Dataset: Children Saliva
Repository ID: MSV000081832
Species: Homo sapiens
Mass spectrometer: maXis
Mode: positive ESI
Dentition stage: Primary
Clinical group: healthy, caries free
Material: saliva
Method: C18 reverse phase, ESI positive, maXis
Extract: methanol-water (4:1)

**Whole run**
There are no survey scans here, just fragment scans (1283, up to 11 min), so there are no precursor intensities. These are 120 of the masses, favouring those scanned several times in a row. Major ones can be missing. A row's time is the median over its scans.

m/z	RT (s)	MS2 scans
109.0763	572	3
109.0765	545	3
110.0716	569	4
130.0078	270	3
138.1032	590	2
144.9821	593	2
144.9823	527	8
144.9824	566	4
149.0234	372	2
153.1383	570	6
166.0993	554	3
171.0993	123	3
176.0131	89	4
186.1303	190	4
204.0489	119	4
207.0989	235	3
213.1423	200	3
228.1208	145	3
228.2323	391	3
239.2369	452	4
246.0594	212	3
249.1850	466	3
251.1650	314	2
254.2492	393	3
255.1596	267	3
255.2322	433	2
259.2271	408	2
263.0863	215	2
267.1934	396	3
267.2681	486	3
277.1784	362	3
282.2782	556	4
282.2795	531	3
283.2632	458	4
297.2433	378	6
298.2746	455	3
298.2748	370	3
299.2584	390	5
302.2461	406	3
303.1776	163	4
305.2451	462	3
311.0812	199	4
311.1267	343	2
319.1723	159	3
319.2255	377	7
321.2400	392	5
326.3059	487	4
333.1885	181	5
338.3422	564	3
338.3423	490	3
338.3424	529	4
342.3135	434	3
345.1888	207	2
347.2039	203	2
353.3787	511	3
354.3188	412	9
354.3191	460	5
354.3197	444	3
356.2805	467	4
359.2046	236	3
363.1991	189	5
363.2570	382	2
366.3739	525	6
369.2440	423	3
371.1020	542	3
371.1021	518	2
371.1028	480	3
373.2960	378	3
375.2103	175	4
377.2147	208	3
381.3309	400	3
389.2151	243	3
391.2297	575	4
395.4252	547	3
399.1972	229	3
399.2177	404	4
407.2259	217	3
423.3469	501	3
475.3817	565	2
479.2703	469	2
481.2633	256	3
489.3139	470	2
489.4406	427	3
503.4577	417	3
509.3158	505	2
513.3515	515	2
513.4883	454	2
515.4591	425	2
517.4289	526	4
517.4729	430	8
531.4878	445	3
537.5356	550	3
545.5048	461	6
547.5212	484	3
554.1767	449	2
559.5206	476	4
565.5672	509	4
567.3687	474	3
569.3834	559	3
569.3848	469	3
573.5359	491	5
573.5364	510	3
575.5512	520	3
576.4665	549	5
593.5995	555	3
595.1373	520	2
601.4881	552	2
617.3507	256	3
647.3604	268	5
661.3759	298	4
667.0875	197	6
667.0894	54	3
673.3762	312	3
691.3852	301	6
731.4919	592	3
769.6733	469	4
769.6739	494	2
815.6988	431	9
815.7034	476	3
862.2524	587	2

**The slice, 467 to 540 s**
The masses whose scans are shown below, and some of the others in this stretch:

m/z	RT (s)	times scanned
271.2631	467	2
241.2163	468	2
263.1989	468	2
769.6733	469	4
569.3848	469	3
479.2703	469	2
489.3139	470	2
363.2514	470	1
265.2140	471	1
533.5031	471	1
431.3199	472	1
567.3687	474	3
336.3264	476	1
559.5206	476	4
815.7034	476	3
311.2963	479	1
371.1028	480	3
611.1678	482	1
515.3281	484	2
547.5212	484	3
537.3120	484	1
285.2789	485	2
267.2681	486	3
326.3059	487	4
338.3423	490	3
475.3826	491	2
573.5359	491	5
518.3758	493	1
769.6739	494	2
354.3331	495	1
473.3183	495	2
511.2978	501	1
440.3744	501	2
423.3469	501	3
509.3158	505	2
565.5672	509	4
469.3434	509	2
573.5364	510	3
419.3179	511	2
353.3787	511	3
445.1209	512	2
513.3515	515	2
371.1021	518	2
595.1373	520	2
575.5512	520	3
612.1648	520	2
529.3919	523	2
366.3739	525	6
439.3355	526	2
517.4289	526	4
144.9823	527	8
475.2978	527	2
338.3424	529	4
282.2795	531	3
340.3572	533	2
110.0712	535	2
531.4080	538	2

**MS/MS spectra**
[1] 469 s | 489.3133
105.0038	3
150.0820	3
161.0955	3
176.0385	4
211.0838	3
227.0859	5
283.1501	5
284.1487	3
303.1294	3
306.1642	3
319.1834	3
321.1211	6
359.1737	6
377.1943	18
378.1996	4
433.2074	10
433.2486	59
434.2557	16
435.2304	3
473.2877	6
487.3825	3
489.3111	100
Best ion formula, uncertain: C29H46O4P+.
Peaks:
  m/z 161.0955 C11H13O+
  m/z 227.0859 C18H11+
  m/z 433.2486 C25H38O4P+ (C4H8 lost)
  m/z 434.2557 C25H39O4P+•
  m/z 489.3111 C29H46O4P+ (precursor)

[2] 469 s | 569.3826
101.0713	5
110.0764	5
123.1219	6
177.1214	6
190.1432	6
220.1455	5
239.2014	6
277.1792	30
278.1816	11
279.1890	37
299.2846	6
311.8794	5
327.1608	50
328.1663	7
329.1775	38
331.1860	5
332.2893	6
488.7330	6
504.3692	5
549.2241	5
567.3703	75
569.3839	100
Best ion formula, uncertain: C35H53O6+. A better scan would help confirm this.

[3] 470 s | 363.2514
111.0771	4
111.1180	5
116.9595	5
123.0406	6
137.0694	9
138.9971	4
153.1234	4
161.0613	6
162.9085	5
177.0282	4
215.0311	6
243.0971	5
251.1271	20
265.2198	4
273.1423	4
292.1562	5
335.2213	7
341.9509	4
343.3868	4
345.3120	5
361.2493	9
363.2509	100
Best ion formula, uncertain: C20H36NaO4+.

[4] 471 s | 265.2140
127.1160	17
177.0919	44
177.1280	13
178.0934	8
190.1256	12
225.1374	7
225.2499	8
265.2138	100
Composition C15H30NaO2+; not identified further. Another ion of the same compound would help confirm this.

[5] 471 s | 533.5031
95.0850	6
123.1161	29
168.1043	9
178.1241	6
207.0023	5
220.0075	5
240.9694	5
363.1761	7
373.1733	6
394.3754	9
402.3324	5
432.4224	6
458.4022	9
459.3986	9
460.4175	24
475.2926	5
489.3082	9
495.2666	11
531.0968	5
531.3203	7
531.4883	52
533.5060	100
Candidate ion formulas, none certain: C34H65N2O2+, score 0.15. Fragments with one fitting formula: 123.1161 C9H15+, 95.0850 C7H11+.

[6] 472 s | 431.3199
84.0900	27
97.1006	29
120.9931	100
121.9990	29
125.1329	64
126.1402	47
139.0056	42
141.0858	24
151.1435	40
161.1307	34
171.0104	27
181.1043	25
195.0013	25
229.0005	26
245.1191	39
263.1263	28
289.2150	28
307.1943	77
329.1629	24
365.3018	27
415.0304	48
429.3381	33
Fragments with one fitting formula: 125.1329 C9H17+, 97.1006 C7H13+.

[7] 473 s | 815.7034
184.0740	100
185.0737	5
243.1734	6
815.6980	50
SM 42:1;O2, C47H95N2O6P, [M+H]+; sphingomyelin by its class-specific fragments. Only the total of carbons and double bonds is known.
Peaks:
  m/z 184.0740 C5H15NO4P+
  m/z 243.1734 C17H23O+
  m/z 815.6980 C47H96N2O6P+ (precursor)

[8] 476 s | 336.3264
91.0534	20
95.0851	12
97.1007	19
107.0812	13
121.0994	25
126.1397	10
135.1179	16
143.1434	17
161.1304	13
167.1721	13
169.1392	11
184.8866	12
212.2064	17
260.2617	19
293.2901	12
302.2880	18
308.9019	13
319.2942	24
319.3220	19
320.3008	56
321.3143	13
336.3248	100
Best ion formula, uncertain: C22H42NO+.

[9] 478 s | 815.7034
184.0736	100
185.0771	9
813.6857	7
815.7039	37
Fragments are those of a sphingomyelin. Mass fits SM 42:1;O2, C47H95N2O6P, as [M+H]+.
Peaks:
  m/z 184.0736 C5H15NO4P+
  m/z 815.7039 C47H96N2O6P+ (precursor)

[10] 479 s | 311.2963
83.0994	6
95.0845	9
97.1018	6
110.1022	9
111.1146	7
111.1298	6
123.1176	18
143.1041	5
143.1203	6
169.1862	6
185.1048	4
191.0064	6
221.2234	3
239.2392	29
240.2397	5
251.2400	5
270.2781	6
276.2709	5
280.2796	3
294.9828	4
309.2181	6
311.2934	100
Best ion formula, uncertain: C20H39O2+. A better scan would help confirm this.

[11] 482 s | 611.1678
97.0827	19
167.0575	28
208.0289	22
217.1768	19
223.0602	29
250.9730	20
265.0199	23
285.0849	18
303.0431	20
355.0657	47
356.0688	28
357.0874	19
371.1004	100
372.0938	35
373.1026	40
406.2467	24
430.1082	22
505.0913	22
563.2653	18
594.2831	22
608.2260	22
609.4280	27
Reads as siloxane background ion. A better scan would help confirm this.

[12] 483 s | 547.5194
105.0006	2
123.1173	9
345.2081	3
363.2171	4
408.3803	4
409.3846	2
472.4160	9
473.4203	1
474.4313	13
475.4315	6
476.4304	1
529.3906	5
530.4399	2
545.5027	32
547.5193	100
Best ion formula, uncertain: C35H67N2O2+.

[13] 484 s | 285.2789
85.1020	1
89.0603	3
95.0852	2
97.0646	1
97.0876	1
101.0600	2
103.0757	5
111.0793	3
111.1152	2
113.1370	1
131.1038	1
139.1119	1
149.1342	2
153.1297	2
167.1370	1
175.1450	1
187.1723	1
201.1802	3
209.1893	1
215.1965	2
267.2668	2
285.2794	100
Composition C18H37O2+; not identified further.

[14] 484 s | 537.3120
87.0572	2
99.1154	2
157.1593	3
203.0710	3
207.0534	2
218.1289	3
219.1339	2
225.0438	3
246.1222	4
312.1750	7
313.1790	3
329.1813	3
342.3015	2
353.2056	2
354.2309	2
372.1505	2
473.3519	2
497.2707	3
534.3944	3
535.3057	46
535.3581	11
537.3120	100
Best ion formula, uncertain: C31H47NaO4P+. Another ion of the same compound would help confirm this.

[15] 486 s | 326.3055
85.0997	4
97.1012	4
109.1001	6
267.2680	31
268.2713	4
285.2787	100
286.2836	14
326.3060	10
Composition C20H40NO2+; not identified further.
Peaks:
  m/z 97.1012 C7H13+
  m/z 109.1001 C8H13+
  m/z 267.2680 C18H35O+ (C2H5NO lost)
  m/z 285.2787 C18H37O2+ (C2H3N lost)
  m/z 326.3060 C20H40NO2+ (precursor)

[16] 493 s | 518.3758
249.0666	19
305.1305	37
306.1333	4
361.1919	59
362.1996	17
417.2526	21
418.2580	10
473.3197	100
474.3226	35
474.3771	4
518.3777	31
Candidate ion formulas, none certain: C31H53NO3P+, score 0.10.

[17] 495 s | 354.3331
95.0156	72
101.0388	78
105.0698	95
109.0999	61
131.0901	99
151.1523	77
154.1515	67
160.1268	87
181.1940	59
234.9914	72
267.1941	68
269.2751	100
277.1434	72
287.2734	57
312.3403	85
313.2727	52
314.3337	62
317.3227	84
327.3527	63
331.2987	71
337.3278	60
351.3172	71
Fragments with one fitting formula: 105.0698 C8H9+, 101.0388 C8H5+.

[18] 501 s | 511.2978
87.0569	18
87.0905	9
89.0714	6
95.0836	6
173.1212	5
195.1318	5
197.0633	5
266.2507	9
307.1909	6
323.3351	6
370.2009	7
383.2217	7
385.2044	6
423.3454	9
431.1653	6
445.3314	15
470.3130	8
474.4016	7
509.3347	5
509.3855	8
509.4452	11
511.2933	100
Best ion formula, uncertain: C29H45NaO4P+. Another ion of the same compound would help confirm this.

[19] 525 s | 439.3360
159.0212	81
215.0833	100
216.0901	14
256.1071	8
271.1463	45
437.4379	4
Ion C26H48O3P+, likely [M+H]+ of C26H47O3P; structure open.
Candidates for C26H47O3P [M+H]+, with the chance of each:
  (2,4-ditert-butylphenyl) dodecyl hydrogen phosphite, CCCCCCCCCCCCOP(O)Oc1ccc(C(C)(C)C)cc1C(C)(C)C: 46%
  [dodecoxy(octoxy)phosphoryl]benzene, CCCCCCCCCCCCOP(=O)(OCCCCCCCC)c1ccccc1: 4%
  not listed: 50%
Peaks:
  m/z 159.0212 C6H8O3P+
  m/z 215.0833 C10H16O3P+
  m/z 271.1463 C14H24O3P+

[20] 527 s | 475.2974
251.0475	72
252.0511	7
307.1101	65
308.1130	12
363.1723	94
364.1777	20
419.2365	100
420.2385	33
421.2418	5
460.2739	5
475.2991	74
Ion C28H44O4P+, likely [M+H]+ of C28H43O4P; structure open. Class: Organic phosphoric acids and derivatives.
Candidates for C28H43O4P [M+H]+, with the chance of each:
  bis(2,4-ditert-butylphenyl) hydrogen phosphate, CC(C)(C)c1ccc(OP(=O)(O)Oc2ccc(C(C)(C)C)cc2C(C)(C)C)c(C(C)(C)C)c1: 34%
  not listed: 66%
Peaks:
  m/z 307.1101 C16H20O4P+
  m/z 363.1723 C20H28O4P+
  m/z 419.2365 C24H36O4P+ (C4H8 lost)
  m/z 475.2991 C28H44O4P+ (precursor)

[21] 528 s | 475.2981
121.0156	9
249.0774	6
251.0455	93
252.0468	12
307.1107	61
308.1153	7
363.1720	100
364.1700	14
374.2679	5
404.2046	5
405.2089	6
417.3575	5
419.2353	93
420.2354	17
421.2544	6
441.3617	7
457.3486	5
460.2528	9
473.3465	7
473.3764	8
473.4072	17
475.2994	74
Ion C28H44O4P+, likely [M+H]+ of C28H43O4P; structure open.
Candidates for C28H43O4P [M+H]+, with the chance of each:
  bis(2,4-ditert-butylphenyl) hydrogen phosphate, CC(C)(C)c1ccc(OP(=O)(O)Oc2ccc(C(C)(C)C)cc2C(C)(C)C)c(C(C)(C)C)c1: 32%
  not listed: 68%
Peaks:
  m/z 251.0455 C12H12O4P+
  m/z 307.1107 C16H20O4P+
  m/z 363.1720 C20H28O4P+
  m/z 419.2353 C24H36O4P+ (C4H8 lost)
  m/z 475.2994 C28H44O4P+ (precursor)

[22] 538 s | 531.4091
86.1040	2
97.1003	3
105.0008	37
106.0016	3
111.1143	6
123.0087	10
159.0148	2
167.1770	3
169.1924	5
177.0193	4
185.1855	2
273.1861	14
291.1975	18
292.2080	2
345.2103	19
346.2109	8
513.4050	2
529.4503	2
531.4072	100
C30H58O5S, [M+H]+: CCCCCCCCCCCCOC(=O)CCSCCC(=O)OCCCCCCC(O)CCCCC or an isomer (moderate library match). Chain isomers are possible.
Peaks:
  m/z 97.1003 C7H13+
  m/z 105.0008 C3H5O2S+
  m/z 291.1975 C15H31O3S+
  m/z 345.2103 C18H33O4S+
  m/z 531.4072 C30H59O5S+ (precursor)

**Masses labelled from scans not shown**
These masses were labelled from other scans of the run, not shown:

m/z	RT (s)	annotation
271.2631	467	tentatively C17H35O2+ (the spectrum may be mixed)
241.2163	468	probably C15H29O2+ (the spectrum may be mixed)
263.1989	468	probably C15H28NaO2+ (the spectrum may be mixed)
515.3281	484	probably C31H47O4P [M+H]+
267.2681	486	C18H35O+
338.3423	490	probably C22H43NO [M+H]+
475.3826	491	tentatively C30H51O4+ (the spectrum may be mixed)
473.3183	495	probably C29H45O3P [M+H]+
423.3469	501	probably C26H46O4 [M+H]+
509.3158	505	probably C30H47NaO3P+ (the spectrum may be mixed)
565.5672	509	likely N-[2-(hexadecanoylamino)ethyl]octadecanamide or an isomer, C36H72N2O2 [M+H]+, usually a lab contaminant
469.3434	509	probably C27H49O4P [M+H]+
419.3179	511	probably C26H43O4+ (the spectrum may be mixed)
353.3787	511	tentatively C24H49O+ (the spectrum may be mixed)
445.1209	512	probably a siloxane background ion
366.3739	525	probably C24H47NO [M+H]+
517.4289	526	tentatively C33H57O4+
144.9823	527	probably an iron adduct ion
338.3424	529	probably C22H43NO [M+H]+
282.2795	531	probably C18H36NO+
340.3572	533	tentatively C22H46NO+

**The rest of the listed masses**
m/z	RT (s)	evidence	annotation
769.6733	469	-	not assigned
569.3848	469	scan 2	tentatively C35H53O6+
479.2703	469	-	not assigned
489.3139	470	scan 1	tentatively C29H46O4P+
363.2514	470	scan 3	tentatively C20H36NaO4+
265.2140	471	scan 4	probably C15H30NaO2+
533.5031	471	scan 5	not assigned
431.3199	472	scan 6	not assigned
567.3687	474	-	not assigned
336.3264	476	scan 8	tentatively C22H42NO+
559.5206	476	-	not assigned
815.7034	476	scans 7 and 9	SM 42:1;O2, C47H95N2O6P [M+H]+
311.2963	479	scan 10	tentatively C20H39O2+
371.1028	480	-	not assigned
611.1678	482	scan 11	probably a siloxane background ion
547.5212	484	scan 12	tentatively C35H67N2O2+
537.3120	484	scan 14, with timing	probably [M+Na]+ of the molecule that gives 515.3281 (C31H47O4P)
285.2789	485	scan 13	probably C18H37O2+
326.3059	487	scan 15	C20H40NO2+
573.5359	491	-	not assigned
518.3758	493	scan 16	not assigned
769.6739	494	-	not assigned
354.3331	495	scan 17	not assigned
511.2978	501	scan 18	tentatively C29H45NaO4P+
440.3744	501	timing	probably [M+NH4]+ of the molecule that gives 423.3469 (C26H46O4)
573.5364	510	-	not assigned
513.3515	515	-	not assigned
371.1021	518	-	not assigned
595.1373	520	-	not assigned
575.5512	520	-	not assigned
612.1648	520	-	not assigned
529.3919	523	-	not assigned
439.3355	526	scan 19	probably C26H47O3P [M+H]+
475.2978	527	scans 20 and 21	probably C28H43O4P [M+H]+
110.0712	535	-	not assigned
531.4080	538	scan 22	tentatively CCCCCCCCCCCCOC(=O)CCSCCC(=O)OCCCCCCC(O)CCCCC or an isomer, C30H58O5S [M+H]+, usually a lab contaminant

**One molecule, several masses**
- At 484 s, 2 masses probably come from one molecule, C31H47O4P: 515.3281 [M+H]+ and 537.3120 [M+Na]+.
- At 501 s, 2 masses probably come from one molecule, C26H46O4: 423.3469 [M+H]+ and 440.3744 [M+NH4]+.